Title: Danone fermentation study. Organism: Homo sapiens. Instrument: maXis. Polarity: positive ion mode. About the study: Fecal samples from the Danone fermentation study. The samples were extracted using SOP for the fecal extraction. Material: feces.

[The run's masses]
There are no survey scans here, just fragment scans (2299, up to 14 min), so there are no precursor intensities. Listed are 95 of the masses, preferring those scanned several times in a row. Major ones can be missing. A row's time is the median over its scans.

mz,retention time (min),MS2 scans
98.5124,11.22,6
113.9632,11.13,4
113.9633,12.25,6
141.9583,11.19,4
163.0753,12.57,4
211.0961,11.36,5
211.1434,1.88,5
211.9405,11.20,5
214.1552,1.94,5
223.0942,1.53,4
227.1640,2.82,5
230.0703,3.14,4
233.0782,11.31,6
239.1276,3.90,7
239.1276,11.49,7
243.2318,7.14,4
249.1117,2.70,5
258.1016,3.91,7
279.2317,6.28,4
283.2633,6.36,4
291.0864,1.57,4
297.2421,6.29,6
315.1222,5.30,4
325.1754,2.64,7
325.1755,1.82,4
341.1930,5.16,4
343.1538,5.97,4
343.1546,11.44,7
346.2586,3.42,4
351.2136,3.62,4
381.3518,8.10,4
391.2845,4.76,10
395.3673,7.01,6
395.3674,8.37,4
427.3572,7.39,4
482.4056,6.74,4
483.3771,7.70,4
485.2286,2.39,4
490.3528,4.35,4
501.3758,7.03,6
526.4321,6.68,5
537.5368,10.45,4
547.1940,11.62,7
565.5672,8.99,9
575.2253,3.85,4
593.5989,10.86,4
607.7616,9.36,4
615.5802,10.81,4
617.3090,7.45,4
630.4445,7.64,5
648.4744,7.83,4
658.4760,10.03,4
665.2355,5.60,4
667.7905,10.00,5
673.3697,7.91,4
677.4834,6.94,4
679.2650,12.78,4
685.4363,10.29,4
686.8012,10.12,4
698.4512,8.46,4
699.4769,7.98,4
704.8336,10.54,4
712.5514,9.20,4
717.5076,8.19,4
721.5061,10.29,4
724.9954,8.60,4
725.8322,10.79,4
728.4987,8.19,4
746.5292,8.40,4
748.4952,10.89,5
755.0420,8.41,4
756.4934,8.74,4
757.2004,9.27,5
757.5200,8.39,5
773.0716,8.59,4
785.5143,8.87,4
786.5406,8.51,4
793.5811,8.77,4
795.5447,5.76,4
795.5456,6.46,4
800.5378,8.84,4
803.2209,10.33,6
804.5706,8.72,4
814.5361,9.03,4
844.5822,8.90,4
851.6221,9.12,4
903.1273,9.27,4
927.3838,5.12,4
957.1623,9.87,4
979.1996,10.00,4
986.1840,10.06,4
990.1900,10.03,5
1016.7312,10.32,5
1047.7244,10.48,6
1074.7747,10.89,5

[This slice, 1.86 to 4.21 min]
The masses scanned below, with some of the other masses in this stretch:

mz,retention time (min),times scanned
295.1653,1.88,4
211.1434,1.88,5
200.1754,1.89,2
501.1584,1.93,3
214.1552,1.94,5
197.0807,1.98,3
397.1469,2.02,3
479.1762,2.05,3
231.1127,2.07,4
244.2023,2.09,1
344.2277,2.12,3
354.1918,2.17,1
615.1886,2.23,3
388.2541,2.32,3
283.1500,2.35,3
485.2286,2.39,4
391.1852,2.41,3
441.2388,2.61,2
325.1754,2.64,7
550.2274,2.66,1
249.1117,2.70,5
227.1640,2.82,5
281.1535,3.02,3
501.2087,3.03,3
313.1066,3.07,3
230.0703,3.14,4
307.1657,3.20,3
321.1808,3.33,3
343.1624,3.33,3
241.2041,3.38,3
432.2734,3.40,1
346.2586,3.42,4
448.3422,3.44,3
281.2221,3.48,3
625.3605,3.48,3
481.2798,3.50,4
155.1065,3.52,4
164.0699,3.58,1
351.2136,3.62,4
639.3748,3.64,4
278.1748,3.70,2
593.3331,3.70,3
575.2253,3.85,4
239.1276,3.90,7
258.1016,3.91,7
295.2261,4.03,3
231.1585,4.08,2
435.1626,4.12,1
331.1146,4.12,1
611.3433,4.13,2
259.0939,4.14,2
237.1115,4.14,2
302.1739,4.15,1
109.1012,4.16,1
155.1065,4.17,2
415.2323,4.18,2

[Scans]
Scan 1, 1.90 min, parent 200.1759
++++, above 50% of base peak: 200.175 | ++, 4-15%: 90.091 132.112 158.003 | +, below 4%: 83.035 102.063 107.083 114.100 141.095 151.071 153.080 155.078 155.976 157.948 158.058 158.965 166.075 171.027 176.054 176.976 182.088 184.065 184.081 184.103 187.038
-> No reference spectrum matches. No confident formula. Losses from the precursor: C5H8 to 132.112. Low-mass fragments fit 132.112 C5H14N3O+, 90.091 C4H12NO+.

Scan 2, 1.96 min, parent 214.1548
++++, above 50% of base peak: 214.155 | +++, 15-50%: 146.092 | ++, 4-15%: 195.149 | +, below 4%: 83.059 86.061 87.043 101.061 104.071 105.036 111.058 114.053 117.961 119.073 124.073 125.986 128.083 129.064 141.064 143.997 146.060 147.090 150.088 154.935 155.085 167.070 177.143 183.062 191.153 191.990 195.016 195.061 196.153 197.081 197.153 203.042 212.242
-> C10H20N3O2+; most likely C10H19N3O2 as [M+H]+. No structure assigned. (p = 0.93).
Ranked candidates for C10H19N3O2 [M+H]+:
0.14 N-(3-carboxypropyl)-N-(3-methyl-2-butenyl) guanidine, CC(C)=CCN(CCCC(=O)O)C(=N)N
0.14 CC(C)=CCNC(N)=NCCCC(=O)O
0.72 other
Peak formulas, by exact mass:
86.061 C4H8NO+ loss of C6H12N2O
104.071 C4H10NO2+ loss of C6H10N2
146.092 C5H12N3O2+ loss of C5H8
214.155 C10H20N3O2+ precursor

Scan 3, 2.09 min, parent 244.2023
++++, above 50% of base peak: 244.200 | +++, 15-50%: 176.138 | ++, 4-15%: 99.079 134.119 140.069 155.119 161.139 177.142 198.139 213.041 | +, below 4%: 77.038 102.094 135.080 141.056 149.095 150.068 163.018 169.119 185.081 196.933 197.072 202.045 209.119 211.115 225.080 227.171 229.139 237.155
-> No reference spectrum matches. No confident formula. Low-mass fragments fit 155.119 C8H15N2O+.

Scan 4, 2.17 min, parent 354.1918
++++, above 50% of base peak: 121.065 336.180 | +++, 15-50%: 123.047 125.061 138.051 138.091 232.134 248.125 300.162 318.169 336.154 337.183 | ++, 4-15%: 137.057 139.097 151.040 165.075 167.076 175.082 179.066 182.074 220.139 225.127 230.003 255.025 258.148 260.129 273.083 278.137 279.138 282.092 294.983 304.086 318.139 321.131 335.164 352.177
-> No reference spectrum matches. No confident formula. Losses from the precursor: H2O to 336.180, 2 H2O to 318.169. Low-mass fragments fit 121.065 C8H9O+.

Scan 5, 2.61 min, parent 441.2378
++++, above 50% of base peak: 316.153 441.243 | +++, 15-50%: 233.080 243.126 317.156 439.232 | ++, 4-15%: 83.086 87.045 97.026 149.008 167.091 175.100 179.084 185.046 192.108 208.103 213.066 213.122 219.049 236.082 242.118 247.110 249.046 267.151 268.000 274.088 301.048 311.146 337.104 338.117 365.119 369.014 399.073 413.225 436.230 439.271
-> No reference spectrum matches. No confident formula. Low-mass fragments fit 87.045 C4H7O2+, 83.086 C6H11+.

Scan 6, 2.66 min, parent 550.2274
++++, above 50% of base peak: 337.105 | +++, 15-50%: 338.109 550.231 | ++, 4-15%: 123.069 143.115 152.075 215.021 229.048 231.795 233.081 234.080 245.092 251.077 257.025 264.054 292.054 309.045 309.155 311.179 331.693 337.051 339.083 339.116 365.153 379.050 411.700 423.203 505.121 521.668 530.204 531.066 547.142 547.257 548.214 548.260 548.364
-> Best ion formula, uncertain: C27H36NO11+. Some main peaks are unassigned, so the spectrum may be mixed.

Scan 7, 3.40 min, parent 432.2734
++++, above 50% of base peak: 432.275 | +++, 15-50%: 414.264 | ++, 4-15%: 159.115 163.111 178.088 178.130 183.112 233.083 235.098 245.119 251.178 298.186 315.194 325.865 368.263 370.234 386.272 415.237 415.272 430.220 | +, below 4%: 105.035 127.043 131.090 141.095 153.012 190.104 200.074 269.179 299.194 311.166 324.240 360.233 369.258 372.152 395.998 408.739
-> Best ion formula, uncertain: C25H38NO5+.

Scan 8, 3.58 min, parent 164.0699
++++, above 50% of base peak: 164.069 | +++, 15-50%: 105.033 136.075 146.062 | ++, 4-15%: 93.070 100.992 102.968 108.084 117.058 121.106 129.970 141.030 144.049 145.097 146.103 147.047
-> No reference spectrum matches. No confident formula. Losses from the precursor: CO to 136.075. Low-mass fragments fit 93.070 C7H9+.

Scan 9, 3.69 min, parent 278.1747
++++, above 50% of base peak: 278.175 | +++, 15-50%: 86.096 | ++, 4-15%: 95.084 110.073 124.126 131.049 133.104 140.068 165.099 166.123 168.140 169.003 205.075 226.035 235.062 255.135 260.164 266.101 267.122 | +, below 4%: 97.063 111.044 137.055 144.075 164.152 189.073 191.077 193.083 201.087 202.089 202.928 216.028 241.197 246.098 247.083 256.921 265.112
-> The ion is C16H24NO3+. (p = 0.95).
Peak formulas, by exact mass:
86.096 C5H12N+ loss of C11H12O3
111.044 C6H7O2+ loss of C10H17NO
131.049 C9H7O+ loss of C7H17NO2
166.123 C10H16NO+ loss of C6H8O2
260.164 C16H22NO2+ loss of H2O
278.175 C16H24NO3+ precursor

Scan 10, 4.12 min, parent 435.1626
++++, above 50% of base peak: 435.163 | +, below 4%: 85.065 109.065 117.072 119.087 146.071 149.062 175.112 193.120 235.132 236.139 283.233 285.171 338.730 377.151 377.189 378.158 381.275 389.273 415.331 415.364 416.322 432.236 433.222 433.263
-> Best ion formula, uncertain: C20H28NaO9+. A better scan would help confirm this.

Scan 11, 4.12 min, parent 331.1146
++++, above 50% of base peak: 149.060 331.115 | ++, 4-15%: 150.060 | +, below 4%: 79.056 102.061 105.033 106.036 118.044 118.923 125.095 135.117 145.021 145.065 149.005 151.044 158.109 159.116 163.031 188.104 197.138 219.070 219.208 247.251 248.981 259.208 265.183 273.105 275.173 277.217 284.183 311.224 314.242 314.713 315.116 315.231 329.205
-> C16H20NaO6+; most likely C16H20O6 as [M+Na]+. No structure assigned. A better scan would help confirm this. (p = 0.71).
Peak formulas, by exact mass:
149.060 C9H9O2+ loss of C7H11NaO4
331.115 C16H20NaO6+ precursor

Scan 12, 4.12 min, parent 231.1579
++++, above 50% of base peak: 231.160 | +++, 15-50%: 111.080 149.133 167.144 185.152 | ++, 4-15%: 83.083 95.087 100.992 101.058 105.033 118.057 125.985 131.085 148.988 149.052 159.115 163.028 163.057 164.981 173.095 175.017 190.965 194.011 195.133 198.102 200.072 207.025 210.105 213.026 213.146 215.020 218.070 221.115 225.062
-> The ion is C12H23O4+. A better scan would help confirm this.

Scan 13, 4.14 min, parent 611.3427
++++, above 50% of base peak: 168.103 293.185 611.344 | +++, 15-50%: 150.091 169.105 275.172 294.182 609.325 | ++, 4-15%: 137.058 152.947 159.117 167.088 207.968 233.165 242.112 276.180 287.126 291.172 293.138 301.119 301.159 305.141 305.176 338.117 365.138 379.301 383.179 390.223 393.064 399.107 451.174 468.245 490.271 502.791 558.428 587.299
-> C33H47N4O7+; most likely C33H46N4O7 as [M+H]+. No structure assigned. A better scan would help confirm this. (p = 0.79).
Peak formulas, by exact mass:
150.091 C9H12NO+
159.117 C12H15+
168.103 C9H14NO2+
233.165 C14H21N2O+
276.180 C13H26NO5+
291.172 C16H23N2O3+
293.185 C16H25N2O3+
294.182 C15H24N3O3+
301.119 C16H17N2O4+
301.159 C22H21O+
365.138 C22H21O5+
379.301 C27H39O+
383.179 C18H27N2O7+
390.223 C17H32N3O7+
451.174 C26H27O7+ loss of C7H20N4
490.271 C29H36N3O4+ loss of C4H11NO3
611.344 C33H47N4O7+ precursor

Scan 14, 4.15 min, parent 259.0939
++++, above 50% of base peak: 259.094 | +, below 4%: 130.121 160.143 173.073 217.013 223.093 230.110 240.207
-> Best ion formula, uncertain: C13H16NaO4+. A better scan would help confirm this.

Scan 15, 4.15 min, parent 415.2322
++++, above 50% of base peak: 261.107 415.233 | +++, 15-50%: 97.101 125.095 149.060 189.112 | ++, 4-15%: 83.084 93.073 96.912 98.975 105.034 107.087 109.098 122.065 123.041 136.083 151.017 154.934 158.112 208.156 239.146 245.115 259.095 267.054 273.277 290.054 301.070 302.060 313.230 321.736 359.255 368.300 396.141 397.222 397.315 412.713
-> The ion is C21H35O8+. A better scan would help confirm this.

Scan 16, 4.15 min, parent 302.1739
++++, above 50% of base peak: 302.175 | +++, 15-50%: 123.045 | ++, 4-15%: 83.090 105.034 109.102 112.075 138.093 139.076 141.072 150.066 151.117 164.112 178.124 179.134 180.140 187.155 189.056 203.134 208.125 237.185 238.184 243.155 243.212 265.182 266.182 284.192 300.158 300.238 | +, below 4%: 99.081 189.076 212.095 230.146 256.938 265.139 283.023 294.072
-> Best ion formula, uncertain: C18H24NO3+. A better scan would help confirm this.

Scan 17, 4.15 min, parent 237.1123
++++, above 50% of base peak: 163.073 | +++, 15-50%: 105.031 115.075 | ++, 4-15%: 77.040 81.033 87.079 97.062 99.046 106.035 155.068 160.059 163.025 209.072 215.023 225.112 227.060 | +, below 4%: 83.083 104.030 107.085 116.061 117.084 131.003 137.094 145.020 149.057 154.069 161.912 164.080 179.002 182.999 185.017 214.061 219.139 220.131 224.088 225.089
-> Best ion formula, uncertain: C13H17O4+. Some main peaks are unassigned, so the spectrum may be mixed.

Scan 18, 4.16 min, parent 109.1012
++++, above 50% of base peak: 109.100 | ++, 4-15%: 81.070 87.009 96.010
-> Best ion formula, uncertain: C8H13+.

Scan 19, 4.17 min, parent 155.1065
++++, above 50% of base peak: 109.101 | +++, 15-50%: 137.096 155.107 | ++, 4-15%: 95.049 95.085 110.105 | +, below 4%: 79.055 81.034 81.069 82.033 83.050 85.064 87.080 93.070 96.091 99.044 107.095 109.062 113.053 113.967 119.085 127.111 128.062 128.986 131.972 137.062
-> C9H15O2+; most likely C9H14O2 as [M+H]+. No structure assigned. (p = 0.98).
Ranked candidates for C9H14O2 [M+H]+:
0.43 2-nonen-4-olide, CCCCCC1C=CC(=O)O1
0.05 2-butan-2-yl-2,3-dihydropyran-6-one, CCC(C)C1CC=CC(=O)O1
0.03 2-butyl-3-methyl-2H-furan-5-one, CCCCC1OC(=O)C=C1C
0.49 other
Peak formulas, by exact mass:
95.049 C6H7O+ loss of C3H8O
95.085 C7H11+ loss of C2H4O2
109.101 C8H13+ loss of CH2O2
137.096 C9H13O+ loss of H2O
155.107 C9H15O2+ precursor

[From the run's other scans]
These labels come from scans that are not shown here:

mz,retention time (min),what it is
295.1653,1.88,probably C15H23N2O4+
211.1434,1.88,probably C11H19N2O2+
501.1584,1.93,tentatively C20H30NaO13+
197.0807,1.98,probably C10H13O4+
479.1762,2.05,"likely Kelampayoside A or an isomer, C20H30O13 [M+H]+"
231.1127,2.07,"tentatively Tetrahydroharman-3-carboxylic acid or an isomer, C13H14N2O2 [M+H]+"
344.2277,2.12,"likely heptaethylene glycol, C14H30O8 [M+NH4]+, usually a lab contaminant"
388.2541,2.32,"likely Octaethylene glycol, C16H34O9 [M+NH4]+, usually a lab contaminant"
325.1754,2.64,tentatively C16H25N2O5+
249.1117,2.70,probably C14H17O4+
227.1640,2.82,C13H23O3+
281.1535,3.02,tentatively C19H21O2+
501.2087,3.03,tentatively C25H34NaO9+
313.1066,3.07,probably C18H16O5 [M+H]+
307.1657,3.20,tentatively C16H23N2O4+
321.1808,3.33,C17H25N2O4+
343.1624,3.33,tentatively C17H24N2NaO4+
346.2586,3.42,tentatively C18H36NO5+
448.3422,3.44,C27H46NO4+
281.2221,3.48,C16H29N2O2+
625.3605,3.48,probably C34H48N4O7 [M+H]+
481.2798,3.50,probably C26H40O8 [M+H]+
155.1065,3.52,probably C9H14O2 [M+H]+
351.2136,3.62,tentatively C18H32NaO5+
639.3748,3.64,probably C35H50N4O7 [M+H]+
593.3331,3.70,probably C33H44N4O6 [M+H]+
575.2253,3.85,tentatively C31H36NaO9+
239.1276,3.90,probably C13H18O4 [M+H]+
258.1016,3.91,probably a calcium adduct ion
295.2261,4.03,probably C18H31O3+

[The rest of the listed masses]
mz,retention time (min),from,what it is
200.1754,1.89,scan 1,unlabelled
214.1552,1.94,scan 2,probably C10H19N3O2 [M+H]+
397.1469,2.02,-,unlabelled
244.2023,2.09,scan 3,unlabelled
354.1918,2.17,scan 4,unlabelled
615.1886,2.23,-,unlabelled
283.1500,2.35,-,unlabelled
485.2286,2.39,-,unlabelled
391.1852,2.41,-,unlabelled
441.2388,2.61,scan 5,unlabelled
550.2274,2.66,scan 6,tentatively C27H36NO11+ (the spectrum may be mixed)
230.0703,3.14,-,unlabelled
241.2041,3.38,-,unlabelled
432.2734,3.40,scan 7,tentatively C25H38NO5+
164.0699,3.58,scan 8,unlabelled
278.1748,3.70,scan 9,C16H24NO3+
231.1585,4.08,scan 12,probably C12H23O4+
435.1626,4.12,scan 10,tentatively C20H28NaO9+
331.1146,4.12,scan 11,probably C16H20O6 [M+Na]+
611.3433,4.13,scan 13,probably C33H46N4O7 [M+H]+
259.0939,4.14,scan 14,tentatively C13H16NaO4+
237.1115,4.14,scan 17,tentatively C13H17O4+ (the spectrum may be mixed)
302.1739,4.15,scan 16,tentatively C18H24NO3+
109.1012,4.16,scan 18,tentatively C8H13+
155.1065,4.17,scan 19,probably C9H14O2 [M+H]+
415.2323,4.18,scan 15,probably C21H35O8+